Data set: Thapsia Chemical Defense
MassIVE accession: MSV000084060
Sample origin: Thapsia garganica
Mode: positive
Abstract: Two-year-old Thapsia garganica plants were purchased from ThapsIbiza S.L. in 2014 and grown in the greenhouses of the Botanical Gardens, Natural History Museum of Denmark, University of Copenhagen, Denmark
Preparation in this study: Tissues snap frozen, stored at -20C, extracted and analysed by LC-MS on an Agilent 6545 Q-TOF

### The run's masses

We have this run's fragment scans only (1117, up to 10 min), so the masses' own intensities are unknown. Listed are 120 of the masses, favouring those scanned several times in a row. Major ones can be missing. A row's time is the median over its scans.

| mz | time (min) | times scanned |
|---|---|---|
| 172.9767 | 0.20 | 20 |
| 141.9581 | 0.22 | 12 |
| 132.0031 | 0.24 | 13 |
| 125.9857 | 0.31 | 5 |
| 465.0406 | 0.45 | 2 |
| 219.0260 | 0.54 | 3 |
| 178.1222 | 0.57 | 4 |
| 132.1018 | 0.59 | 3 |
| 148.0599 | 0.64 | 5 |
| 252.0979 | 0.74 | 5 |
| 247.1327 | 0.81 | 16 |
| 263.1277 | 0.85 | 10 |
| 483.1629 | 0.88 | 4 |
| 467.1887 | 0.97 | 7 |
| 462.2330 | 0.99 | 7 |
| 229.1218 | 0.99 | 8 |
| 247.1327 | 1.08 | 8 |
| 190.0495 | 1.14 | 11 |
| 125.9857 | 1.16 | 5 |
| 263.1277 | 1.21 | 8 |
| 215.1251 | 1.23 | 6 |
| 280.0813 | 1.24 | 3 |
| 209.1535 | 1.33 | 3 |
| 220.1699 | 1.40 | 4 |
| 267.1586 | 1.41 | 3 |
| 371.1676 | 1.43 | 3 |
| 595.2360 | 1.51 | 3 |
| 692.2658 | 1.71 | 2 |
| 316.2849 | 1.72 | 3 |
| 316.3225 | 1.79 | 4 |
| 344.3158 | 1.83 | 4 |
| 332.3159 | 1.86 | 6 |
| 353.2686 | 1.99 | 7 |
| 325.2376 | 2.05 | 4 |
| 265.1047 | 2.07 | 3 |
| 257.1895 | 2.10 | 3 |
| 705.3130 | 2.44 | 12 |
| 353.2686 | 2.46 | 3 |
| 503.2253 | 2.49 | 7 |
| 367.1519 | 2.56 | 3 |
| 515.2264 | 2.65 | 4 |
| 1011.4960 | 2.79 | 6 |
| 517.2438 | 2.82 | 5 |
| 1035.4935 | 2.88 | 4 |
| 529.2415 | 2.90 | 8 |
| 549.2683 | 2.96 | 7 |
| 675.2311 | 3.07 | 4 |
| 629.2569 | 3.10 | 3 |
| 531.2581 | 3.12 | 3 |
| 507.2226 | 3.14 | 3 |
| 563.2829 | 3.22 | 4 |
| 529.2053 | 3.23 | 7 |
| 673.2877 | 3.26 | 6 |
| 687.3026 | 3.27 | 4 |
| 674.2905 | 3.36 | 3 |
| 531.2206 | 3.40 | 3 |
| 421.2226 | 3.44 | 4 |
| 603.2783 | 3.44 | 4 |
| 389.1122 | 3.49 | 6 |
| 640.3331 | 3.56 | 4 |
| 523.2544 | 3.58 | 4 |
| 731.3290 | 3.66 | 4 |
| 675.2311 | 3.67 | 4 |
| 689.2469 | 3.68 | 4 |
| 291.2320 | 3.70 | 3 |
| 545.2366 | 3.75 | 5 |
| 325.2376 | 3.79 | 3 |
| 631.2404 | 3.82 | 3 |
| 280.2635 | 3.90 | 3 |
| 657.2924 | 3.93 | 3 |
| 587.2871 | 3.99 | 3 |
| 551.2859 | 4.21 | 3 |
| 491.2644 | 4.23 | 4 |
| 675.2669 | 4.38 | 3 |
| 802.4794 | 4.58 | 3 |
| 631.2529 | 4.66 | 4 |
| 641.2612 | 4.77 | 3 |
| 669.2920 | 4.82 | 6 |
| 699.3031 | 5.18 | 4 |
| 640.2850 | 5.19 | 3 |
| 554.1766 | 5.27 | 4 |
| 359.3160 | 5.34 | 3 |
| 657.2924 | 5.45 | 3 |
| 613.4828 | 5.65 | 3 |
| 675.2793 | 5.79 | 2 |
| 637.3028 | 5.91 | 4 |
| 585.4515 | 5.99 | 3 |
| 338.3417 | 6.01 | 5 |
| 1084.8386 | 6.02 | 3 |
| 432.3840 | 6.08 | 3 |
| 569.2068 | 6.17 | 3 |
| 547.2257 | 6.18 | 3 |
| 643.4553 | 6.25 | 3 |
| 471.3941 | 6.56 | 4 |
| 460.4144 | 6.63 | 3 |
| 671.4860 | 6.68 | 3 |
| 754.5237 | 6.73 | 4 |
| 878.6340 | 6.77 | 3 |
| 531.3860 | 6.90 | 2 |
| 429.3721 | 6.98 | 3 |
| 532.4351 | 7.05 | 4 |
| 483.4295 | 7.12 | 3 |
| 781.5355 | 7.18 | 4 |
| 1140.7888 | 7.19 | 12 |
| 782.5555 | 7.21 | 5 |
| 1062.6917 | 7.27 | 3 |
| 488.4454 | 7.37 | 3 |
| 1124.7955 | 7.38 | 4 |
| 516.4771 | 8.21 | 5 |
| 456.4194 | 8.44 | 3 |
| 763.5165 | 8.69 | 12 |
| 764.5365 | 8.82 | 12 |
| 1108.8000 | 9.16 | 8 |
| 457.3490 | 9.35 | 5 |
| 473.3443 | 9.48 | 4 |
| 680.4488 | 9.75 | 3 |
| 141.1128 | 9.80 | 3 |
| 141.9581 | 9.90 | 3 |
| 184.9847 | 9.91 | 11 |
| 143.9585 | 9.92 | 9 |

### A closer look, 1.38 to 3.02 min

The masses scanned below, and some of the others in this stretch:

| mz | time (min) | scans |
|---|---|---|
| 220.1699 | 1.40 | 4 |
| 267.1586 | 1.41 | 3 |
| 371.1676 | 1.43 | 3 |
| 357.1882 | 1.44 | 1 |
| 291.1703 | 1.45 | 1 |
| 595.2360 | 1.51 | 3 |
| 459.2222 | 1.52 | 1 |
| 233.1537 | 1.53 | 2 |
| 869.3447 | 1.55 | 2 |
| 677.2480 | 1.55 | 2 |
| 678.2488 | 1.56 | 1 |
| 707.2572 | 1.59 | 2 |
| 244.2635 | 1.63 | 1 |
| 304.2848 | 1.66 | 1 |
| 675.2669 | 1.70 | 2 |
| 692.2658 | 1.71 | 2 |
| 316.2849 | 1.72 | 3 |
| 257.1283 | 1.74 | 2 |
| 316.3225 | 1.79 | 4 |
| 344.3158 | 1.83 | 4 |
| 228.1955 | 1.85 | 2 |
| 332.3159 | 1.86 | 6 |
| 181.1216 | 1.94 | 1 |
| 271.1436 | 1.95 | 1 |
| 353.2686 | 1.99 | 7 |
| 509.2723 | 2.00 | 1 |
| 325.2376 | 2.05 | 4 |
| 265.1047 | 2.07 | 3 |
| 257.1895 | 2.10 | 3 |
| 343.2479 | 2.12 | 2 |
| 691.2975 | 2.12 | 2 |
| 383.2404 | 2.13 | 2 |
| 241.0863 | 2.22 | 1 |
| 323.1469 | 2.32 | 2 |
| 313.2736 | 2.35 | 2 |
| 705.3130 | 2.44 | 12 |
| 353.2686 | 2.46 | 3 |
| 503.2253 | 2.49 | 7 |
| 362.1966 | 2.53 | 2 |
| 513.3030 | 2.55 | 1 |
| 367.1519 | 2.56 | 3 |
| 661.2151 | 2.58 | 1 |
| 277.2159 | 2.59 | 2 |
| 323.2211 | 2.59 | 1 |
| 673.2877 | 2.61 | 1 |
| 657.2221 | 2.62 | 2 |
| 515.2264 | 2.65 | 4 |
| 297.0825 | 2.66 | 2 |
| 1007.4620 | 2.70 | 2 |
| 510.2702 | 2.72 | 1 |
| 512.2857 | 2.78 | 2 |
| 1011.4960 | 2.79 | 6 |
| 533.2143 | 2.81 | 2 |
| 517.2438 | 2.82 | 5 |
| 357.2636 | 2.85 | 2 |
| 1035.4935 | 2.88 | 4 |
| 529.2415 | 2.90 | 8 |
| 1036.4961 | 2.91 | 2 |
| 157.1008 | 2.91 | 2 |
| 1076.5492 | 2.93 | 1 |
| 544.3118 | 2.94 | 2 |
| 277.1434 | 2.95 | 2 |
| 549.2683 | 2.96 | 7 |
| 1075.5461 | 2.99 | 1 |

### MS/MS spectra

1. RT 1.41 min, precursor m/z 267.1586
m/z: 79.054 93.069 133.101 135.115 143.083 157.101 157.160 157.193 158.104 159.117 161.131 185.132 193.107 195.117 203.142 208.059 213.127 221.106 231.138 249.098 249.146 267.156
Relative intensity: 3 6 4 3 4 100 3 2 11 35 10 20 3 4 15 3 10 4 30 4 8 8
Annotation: Composition C15H23O4+; not identified further.
Assigned peaks: 93.069 C7H9+ loss of C8H14O4; 157.101 C12H13+; 159.117 C12H15+ loss of C3H8O4; 161.131 C12H17+ loss of C3H6O4; 185.132 C14H17+; 203.142 C14H19O+ loss of CH2O2 + H2O; 213.127 C15H17O+ loss of 3 H2O; 231.138 C15H19O2+ loss of 2 H2O; 267.156 C15H23O4+ precursor

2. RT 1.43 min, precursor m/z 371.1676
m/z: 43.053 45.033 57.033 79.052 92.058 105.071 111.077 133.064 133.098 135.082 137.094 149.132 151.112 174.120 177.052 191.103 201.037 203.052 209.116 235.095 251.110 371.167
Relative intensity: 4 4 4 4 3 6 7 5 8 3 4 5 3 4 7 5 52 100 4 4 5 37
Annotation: Ion C16H28NaO8+, likely [M+Na]+ of C16H28O8; structure open.
Assigned peaks: 45.033 C2H5O+; 105.071 C8H9+; 111.077 C5H12NaO+; 133.064 C9H9O+; 149.132 C11H17+; 177.052 C8H10NaO3+ loss of C8H18O5; 191.103 C10H16NaO2+ loss of C6H12O6; 201.037 C6H10NaO6+ loss of C10H18O2; 203.052 C6H12NaO6+ loss of C10H16O2; 251.110 C10H19O7+ loss of C6H9NaO; 371.167 C16H28NaO8+ precursor

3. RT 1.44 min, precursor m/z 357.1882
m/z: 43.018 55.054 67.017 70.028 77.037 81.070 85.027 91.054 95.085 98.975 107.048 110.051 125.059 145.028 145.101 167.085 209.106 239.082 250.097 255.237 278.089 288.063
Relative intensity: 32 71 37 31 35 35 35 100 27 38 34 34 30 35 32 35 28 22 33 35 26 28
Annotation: Fragments with one fitting formula: 145.101 C11H13+, 95.085 C7H11+, 91.054 C7H7+, 81.070 C6H9+, 70.028 C3H4NO+, 55.054 C4H7+, 43.018 C2H3O+. Often a marker: 91.054 (benzyl or tropylium); isomers are possible.

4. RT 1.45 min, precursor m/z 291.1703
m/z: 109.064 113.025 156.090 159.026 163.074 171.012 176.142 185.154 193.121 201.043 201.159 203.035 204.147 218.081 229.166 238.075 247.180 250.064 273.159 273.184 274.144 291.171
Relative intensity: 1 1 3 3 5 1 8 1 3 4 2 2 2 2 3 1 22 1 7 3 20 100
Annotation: Ion C16H23N2O3+, likely [M+H]+ of C16H22N2O3; structure open.
Assigned peaks: 109.064 C7H9O+ loss of C9H14N2O2; 163.074 C10H11O2+ loss of C6H12N2O; 176.142 C12H18N+ loss of C4H5NO3; 193.121 C12H17O2+ loss of C4H6N2O; 218.081 C12H12NO3+ loss of C4H11N; 247.180 C15H23N2O+ loss of CO2; 273.159 C16H21N2O2+ loss of H2O; 274.144 C16H20NO3+ loss of NH3; 291.171 C16H23N2O3+ precursor

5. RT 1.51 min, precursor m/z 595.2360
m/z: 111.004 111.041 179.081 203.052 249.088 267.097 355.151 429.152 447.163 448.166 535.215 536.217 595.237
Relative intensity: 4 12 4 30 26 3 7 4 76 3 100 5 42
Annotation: Ion C27H40NaO13+, likely [M+Na]+ of C27H40O13; structure open. Class: Prenol lipids.
Assigned peaks: 111.004 C3H4NaO3+; 111.041 C4H8NaO2+; 203.052 C6H12NaO6+; 249.088 C15H14NaO2+; 355.151 C19H24NaO5+; 447.163 C21H28NaO9+ loss of C6H12O4; 595.237 C27H40NaO13+ precursor

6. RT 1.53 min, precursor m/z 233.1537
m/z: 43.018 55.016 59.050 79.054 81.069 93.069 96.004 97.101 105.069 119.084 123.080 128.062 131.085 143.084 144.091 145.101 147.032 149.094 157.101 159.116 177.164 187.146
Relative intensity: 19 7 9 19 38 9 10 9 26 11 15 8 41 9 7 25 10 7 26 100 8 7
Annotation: Ion C15H21O2+, likely [M+H]+ of C15H20O2; structure open.
Assigned peaks: 43.018 C2H3O+ loss of C13H18O; 59.050 C3H7O+ loss of C12H14O; 79.054 C6H7+ loss of C9H14O2; 81.069 C6H9+ loss of C9H12O2; 93.069 C7H9+ loss of C8H12O2; 97.101 C7H13+ loss of C8H8O2; 105.069 C8H9+ loss of C7H12O2; 119.084 C9H11+ loss of C6H10O2; 123.080 C8H11O+ loss of C7H10O; 131.085 C10H11+ loss of C5H10O2; 143.084 C11H11+ loss of C4H10O2; 145.101 C11H13+ loss of C4H8O2; 157.101 C12H13+ loss of C3H8O2; 159.116 C12H15+ loss of C3H6O2; 177.164 C13H21+ loss of C2O2

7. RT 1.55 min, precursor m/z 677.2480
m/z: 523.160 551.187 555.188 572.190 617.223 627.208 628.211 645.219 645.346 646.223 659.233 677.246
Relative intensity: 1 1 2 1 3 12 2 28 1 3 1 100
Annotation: Mass differences fit CH4O to 645.219. Formula candidates: C33H41O15+, score 0.14.

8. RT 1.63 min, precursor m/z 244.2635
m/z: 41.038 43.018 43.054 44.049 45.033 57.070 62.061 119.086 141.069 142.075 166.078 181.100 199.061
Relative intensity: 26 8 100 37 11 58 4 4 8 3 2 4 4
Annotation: Ion C15H34NO+, likely [M+H]+ of C15H33NO; structure open.
Assigned peaks: 41.038 C3H5+; 43.018 C2H3O+; 43.054 C3H7+; 44.049 C2H6N+; 45.033 C2H5O+ loss of C13H29N; 57.070 C4H9+ loss of C11H25NO; 62.061 C2H8NO+ loss of C13H26
Chance of each structure for C15H33NO [M+H]+: 2-(tridecan-2-ylamino)ethanol, CCCCCCCCCCCC(C)NCCO, p=0.45; 2-tridecoxyethanamine, CCCCCCCCCCCCCOCCN, p=0.05; other, p=0.50

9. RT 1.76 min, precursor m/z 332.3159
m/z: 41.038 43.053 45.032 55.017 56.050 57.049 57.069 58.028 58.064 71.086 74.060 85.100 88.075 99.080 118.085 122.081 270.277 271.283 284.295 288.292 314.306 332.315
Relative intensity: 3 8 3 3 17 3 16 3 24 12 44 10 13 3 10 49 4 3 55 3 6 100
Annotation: Composition C19H42NO3+; not identified further.
Assigned peaks: 41.038 C3H5+; 43.053 C3H7+; 45.032 C2H5O+; 55.017 C3H3O+; 56.050 C3H6N+; 57.069 C4H9+; 58.028 C2H4NO+; 58.064 C3H8N+; 71.086 C5H11+; 74.060 C3H8NO+; 85.100 C6H13+; 88.075 C4H10NO+; 99.080 C6H11O+; 118.085 C5H12NO2+; 122.081 C4H12NO3+; 270.277 C17H36NO+ loss of C2H6O2; 284.295 C18H38NO+ loss of CH4O2; 314.306 C19H40NO2+ loss of H2O; 332.315 C19H42NO3+ precursor
Chance of each structure for C19H42NO3 [M]+: CCCCCCCCCCCCCCC[N+](O)(CCO)CCO (in silico), p=0.14; other, p=0.86

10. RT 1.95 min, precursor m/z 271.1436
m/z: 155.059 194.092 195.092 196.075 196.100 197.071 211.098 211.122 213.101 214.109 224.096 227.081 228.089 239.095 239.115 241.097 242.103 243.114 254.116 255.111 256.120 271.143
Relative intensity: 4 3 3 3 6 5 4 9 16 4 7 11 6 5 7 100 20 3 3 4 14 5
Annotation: Ion C16H19N2O2+, likely [M+H]+ of C16H18N2O2; structure open.
Assigned peaks: 155.059 C10H7N2+ loss of C6H12O2; 197.071 C12H9N2O+ loss of C4H10O; 211.122 C14H15N2+ loss of C2H4O2; 213.101 C13H13N2O+ loss of C3H6O; 227.081 C13H11N2O2+ loss of C3H8; 241.097 C14H13N2O2+ loss of C2H6; 255.111 C15H15N2O2+ loss of CH4; 256.120 C15H16N2O2+•; 271.143 C16H19N2O2+ precursor

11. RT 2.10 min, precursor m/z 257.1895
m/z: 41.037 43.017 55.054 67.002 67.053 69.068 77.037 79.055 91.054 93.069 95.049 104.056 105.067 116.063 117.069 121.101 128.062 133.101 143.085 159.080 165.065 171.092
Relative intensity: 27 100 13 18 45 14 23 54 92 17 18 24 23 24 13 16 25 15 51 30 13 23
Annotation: Ion formula probably C18H25O+.
Assigned peaks: 43.017 C2H3O+; 55.054 C4H7+; 67.053 C5H7+ loss of C13H18O; 77.037 C6H5+ loss of C12H20O; 79.055 C6H7+ loss of C12H18O; 91.054 C7H7+ loss of C11H18O; 93.069 C7H9+ loss of C11H16O; 95.049 C6H7O+ loss of C12H18; 116.063 C9H8+•; 117.069 C9H9+ loss of C9H16O; 121.101 C9H13+ loss of C9H12O; 128.062 C10H8+•; 133.101 C10H13+ loss of C8H12O; 143.085 C11H11+ loss of C7H14O; 159.080 C11H11O+ loss of C7H14

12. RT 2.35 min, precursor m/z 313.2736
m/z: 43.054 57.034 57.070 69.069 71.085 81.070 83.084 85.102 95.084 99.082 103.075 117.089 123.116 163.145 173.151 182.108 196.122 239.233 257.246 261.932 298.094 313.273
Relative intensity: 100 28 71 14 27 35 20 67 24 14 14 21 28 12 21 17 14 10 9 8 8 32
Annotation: Composition C19H37O3+; not identified further.
Assigned peaks: 43.054 C3H7+; 57.034 C3H5O+; 57.070 C4H9+; 69.069 C5H9+; 71.085 C5H11+; 81.070 C6H9+; 83.084 C6H11+; 85.102 C6H13+; 103.075 C5H11O2+; 123.116 C9H15+ loss of C10H22O3; 257.246 C16H33O2+ loss of C3H4O; 313.273 C19H37O3+ precursor

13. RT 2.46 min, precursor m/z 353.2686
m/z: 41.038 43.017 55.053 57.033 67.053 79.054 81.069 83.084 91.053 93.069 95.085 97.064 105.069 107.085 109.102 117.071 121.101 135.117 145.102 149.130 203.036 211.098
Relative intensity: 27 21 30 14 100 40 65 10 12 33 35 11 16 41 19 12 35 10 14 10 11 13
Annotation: Composition C21H37O4+; not identified further. Class: Fatty Acyls.
Assigned peaks: 41.038 C3H5+; 43.017 C2H3O+; 55.053 C4H7+; 57.033 C3H5O+; 67.053 C5H7+; 79.054 C6H7+; 81.069 C6H9+; 83.084 C6H11+; 91.053 C7H7+; 93.069 C7H9+; 95.085 C7H11+; 97.064 C6H9O+; 105.069 C8H9+; 107.085 C8H11+; 109.102 C8H13+; 121.101 C9H13+; 135.117 C10H15+

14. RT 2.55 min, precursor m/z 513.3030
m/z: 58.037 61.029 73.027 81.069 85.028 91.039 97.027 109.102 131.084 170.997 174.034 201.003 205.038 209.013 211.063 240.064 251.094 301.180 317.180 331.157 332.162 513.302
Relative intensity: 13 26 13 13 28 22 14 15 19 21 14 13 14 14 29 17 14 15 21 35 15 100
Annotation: Fragments with one fitting formula: 109.102 C8H13+, 91.039 C3H7O3+, 85.028 C4H5O2+, 81.069 C6H9+, 61.029 C2H5O2+.

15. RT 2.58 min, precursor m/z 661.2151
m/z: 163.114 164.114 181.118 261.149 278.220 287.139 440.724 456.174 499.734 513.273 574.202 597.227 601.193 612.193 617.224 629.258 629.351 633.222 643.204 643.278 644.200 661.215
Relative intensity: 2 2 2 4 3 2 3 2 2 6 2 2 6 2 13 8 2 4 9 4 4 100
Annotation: Mass differences fit H2O to 643.204, CO2 to 617.224, C2H4O2 to 601.193.

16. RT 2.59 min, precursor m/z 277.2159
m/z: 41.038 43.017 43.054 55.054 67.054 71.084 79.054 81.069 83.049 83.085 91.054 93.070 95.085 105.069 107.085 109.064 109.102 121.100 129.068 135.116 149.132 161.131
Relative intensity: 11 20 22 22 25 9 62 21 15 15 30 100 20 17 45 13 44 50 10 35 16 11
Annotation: Composition C18H29O2+; not identified further.
Assigned peaks: 41.038 C3H5+; 43.017 C2H3O+; 43.054 C3H7+; 55.054 C4H7+; 67.054 C5H7+; 71.084 C5H11+; 79.054 C6H7+ loss of C12H22O2; 81.069 C6H9+ loss of C12H20O2; 83.049 C5H7O+ loss of C13H22O; 83.085 C6H11+ loss of C12H18O2; 91.054 C7H7+ loss of C11H22O2; 93.070 C7H9+ loss of C11H20O2; 95.085 C7H11+ loss of C11H18O2; 105.069 C8H9+ loss of C10H20O2; 107.085 C8H11+ loss of C10H18O2; 109.064 C7H9O+ loss of C11H20O; 121.100 C9H13+ loss of C9H16O2; 135.116 C10H15+ loss of C8H14O2; 149.132 C11H17+ loss of C7H12O2; 161.131 C12H17+ loss of C6H12O2

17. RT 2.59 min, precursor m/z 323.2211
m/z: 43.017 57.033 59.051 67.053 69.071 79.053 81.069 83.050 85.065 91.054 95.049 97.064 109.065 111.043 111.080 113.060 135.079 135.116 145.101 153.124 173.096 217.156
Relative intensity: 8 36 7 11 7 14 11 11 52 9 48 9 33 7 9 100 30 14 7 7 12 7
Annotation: A weak lead: FA 18:4;O2 methyl ester, C19H30O4, [M+H]+.
Assigned peaks: 43.017 C2H3O+; 57.033 C3H5O+; 67.053 C5H7+; 79.053 C6H7+; 81.069 C6H9+; 83.050 C5H7O+; 85.065 C5H9O+; 91.054 C7H7+; 95.049 C6H7O+; 97.064 C6H9O+; 109.065 C7H9O+; 111.043 C6H7O2+; 111.080 C7H11O+; 113.060 C6H9O2+; 135.116 C10H15+ loss of C9H16O4; 145.101 C11H13+ loss of C8H18O4; 173.096 C12H13O+

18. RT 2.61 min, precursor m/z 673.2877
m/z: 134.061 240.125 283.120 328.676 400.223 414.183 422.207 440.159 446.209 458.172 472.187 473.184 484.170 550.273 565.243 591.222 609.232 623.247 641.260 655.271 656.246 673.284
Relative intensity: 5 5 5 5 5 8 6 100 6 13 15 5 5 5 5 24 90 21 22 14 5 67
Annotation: Ion formula probably C36H41N4O9+. A better scan would help confirm this.
Assigned peaks: 283.120 C20H15N2+; 400.223 C22H30N3O4+; 422.207 C24H28N3O4+; 440.159 C26H22N3O4+; 458.172 C26H24N3O5+; 472.187 C27H26N3O5+; 591.222 C34H31N4O6+; 609.232 C34H33N4O7+; 623.247 C35H35N4O7+; 641.260 C35H37N4O8+ loss of CH4O; 655.271 C36H39N4O8+ loss of H2O; 673.284 C36H41N4O9+ precursor

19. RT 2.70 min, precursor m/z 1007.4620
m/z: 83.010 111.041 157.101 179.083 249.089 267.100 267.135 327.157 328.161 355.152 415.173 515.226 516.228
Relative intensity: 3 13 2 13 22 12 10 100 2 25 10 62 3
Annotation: Ion formula probably C52H72NaO18+.
Assigned peaks: 111.041 C4H8NaO2+

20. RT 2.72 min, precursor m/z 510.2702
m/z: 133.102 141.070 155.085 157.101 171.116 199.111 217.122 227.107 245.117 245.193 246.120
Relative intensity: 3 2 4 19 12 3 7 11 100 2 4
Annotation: Ion C26H40NO9+, likely [M+NH4]+ of C26H36O9; structure open.
Assigned peaks: 157.101 C12H13+; 171.116 C13H15+; 217.122 C14H17O2+; 227.107 C15H15O2+; 245.117 C15H17O3+

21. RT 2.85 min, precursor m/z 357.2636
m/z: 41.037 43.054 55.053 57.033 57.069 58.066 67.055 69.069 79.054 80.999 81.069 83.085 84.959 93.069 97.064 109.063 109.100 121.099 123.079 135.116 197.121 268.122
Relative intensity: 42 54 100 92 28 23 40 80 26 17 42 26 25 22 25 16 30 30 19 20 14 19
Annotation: Ion C20H37O5+, likely [M+H]+ of C20H36O5; structure open.
Assigned peaks: 41.037 C3H5+; 43.054 C3H7+; 55.053 C4H7+; 57.033 C3H5O+; 57.069 C4H9+; 67.055 C5H7+; 69.069 C5H9+; 79.054 C6H7+; 81.069 C6H9+; 83.085 C6H11+; 93.069 C7H9+; 97.064 C6H9O+; 109.063 C7H9O+; 109.100 C8H13+; 123.079 C8H11O+; 135.116 C10H15+

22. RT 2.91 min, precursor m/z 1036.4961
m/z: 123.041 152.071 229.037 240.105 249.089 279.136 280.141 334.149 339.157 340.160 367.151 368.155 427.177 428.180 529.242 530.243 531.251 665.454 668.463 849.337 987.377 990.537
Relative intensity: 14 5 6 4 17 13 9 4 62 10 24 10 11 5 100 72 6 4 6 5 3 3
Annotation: Composition C54H76NaO18+; not identified further. The selected precursor is its M+1 isotope peak.

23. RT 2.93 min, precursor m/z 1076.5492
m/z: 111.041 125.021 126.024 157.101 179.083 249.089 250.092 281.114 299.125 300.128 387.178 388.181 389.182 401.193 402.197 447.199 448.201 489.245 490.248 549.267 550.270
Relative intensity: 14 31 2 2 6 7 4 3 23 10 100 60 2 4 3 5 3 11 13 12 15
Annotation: Ion formula probably C54H84NaO20+. The selected precursor is its M+1 isotope peak.

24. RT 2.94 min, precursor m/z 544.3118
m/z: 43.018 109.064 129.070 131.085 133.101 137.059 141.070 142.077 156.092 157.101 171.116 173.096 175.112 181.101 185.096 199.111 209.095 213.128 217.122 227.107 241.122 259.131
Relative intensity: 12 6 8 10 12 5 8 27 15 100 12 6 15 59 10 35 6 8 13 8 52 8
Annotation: Ion C27H46NO10+, likely [M+NH4]+ of C27H42O10; structure open.
Assigned peaks: 43.018 C2H3O+; 109.064 C7H9O+; 129.070 C10H9+; 131.085 C10H11+; 133.101 C10H13+; 137.059 C8H9O2+; 141.070 C11H9+; 142.077 C11H10+•; 156.092 C12H12+•; 157.101 C12H13+; 171.116 C13H15+; 173.096 C12H13O+; 175.112 C12H15O+; 181.101 C14H13+; 185.096 C13H13O+; 199.111 C14H15O+; 209.095 C15H13O+; 213.128 C15H17O+; 217.122 C14H17O2+; 227.107 C15H15O2+; 241.122 C16H17O2+; 259.131 C16H19O3+

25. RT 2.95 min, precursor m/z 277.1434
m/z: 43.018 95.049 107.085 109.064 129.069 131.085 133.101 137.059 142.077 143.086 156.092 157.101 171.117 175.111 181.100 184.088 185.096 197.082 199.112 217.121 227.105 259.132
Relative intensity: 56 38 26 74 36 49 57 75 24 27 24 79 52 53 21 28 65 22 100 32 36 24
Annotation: Composition C16H21O4+; not identified further.
Assigned peaks: 43.018 C2H3O+; 95.049 C6H7O+ loss of C10H14O3; 107.085 C8H11+ loss of C8H10O4; 109.064 C7H9O+ loss of C9H12O3; 129.069 C10H9+ loss of C6H12O4; 131.085 C10H11+ loss of C6H10O4; 133.101 C10H13+ loss of C6H8O4; 137.059 C8H9O2+ loss of C8H12O2; 142.077 C11H10+•; 143.086 C11H11+ loss of C5H10O4; 156.092 C12H12+•; 157.101 C12H13+ loss of C4H8O4; 171.117 C13H15+ loss of C3H6O4; 175.111 C12H15O+ loss of C4H6O3; 181.100 C14H13+; 184.088 C13H12O+•; 185.096 C13H13O+ loss of C3H8O3; 199.112 C14H15O+ loss of C2H6O3; 217.121 C14H17O2+ loss of C2H4O2; 227.105 C15H15O2+; 259.132 C16H19O3+ loss of H2O

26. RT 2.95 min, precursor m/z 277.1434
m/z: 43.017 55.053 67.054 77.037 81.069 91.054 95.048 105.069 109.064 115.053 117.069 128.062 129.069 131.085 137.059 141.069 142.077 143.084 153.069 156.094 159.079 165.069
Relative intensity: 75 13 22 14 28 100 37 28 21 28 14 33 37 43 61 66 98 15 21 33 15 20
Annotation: Composition C16H21O4+; not identified further.
Assigned peaks: 43.017 C2H3O+; 67.054 C5H7+; 77.037 C6H5+; 81.069 C6H9+ loss of C10H12O4; 91.054 C7H7+ loss of C9H14O4; 95.048 C6H7O+ loss of C10H14O3; 105.069 C8H9+ loss of C8H12O4; 109.064 C7H9O+ loss of C9H12O3; 115.053 C9H7+ loss of C7H14O4; 117.069 C9H9+ loss of C7H12O4; 128.062 C10H8+•; 129.069 C10H9+ loss of C6H12O4; 131.085 C10H11+ loss of C6H10O4; 137.059 C8H9O2+ loss of C8H12O2; 141.069 C11H9+ loss of C5H12O4; 142.077 C11H10+•; 156.094 C12H12+•; 159.079 C11H11O+ loss of C5H10O3; 165.069 C13H9+

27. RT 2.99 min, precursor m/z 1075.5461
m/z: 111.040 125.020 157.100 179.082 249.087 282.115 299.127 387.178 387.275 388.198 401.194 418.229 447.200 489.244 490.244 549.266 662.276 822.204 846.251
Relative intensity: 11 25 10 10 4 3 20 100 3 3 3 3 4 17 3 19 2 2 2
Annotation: Ion formula probably C54H84NaO20+.
Assigned peaks: 111.040 C4H8NaO2+; 125.020 C4H6NaO3+; 157.100 C12H13+; 299.127 C18H19O4+

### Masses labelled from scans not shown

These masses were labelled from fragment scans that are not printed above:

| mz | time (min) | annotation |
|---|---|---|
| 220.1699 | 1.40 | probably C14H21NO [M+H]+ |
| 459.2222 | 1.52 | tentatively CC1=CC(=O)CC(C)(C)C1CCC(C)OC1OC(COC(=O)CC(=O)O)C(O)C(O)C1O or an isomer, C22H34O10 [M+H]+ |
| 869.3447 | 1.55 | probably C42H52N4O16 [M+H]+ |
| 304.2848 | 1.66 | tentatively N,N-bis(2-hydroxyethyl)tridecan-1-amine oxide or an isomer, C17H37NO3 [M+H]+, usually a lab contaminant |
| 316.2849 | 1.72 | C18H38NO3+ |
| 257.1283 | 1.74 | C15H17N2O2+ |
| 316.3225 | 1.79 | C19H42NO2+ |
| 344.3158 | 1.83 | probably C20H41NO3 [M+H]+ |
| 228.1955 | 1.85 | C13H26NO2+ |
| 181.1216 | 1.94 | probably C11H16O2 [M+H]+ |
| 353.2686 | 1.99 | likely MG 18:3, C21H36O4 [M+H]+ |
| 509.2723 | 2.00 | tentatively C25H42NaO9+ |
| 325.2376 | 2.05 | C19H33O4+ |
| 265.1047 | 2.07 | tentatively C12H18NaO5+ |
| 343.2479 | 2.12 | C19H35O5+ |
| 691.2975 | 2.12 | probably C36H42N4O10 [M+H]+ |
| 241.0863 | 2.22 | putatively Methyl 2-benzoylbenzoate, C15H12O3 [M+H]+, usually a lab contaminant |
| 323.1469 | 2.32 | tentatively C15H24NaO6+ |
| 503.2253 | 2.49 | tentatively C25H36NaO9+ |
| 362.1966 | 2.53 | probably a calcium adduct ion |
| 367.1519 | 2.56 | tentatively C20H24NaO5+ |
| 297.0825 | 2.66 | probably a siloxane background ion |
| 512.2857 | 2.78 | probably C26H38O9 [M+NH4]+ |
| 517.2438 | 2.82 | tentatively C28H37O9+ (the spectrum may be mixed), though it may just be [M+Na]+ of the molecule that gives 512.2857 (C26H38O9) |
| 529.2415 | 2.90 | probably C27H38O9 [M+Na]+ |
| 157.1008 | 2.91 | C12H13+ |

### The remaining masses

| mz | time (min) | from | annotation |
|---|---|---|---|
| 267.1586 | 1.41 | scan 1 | C15H23O4+ |
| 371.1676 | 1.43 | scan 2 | probably C16H28O8 [M+Na]+ |
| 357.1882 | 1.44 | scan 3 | unknown |
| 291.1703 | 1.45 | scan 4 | probably C16H22N2O3 [M+H]+ |
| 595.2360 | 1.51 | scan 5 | probably C27H40O13 [M+Na]+ |
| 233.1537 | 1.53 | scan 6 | probably C15H20O2 [M+H]+ |
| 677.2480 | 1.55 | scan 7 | unknown |
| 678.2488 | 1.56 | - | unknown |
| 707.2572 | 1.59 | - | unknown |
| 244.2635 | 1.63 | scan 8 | probably C15H33NO [M+H]+ |
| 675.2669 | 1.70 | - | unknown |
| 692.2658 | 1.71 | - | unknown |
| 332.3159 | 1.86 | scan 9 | C19H42NO3+ |
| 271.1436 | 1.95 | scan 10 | probably C16H18N2O2 [M+H]+ |
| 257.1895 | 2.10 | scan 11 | tentatively C18H25O+ |
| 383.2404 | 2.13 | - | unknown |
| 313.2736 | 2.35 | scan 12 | C19H37O3+ |
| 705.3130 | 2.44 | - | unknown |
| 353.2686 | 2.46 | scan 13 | C21H37O4+ |
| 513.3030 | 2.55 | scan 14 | unknown |
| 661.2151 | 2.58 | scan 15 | unknown |
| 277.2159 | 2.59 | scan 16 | C18H29O2+ |
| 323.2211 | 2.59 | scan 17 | tentatively FA 18:4;O2 methyl ester, C19H30O4 [M+H]+ |
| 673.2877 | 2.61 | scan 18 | tentatively C36H41N4O9+ |
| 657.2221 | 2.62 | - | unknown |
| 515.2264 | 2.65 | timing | probably [M+Na]+ of the molecule that gives 510.2702 (C26H36O9) |
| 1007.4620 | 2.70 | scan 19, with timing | probably [2M+Na]+ of the molecule that gives 510.2702 (C26H36O9) |
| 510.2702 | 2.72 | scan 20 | probably C26H36O9 [M+NH4]+ |
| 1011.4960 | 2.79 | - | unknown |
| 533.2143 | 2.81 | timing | probably [M+K]+ of the molecule that gives 512.2857 (C26H38O9) |
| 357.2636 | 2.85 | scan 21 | probably C20H36O5 [M+H]+ |
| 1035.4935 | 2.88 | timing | probably [2M+Na]+ of the molecule that gives 529.2415 (C27H38O9) |
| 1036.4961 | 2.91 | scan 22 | perhaps an isotope peak of C54H76NaO18+ |
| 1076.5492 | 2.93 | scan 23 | perhaps an isotope peak of C54H84NaO20+ |
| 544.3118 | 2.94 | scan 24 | probably C27H42O10 [M+NH4]+ |
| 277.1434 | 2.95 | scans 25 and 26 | C16H21O4+ |
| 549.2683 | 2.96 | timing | probably [M+Na]+ of the molecule that gives 544.3118 (C27H42O10) |
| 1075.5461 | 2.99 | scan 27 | tentatively C54H84NaO20+ |

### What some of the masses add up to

- At 2.72 min, 3 masses probably come from one molecule, C26H36O9: 510.2702 [M+NH4]+, 515.2264 [M+Na]+ and 1007.4620 [2M+Na]+.
- At 2.78 min, 2 masses probably come from one molecule, C26H38O9: 512.2857 [M+NH4]+ and 533.2143 [M+K]+.
- At 2.90 min, 2 masses probably come from one molecule, C27H38O9: 529.2415 [M+Na]+ and 1035.4935 [2M+Na]+.
- At 2.94 min, 2 masses probably come from one molecule, C27H42O10: 544.3118 [M+NH4]+ and 549.2683 [M+Na]+.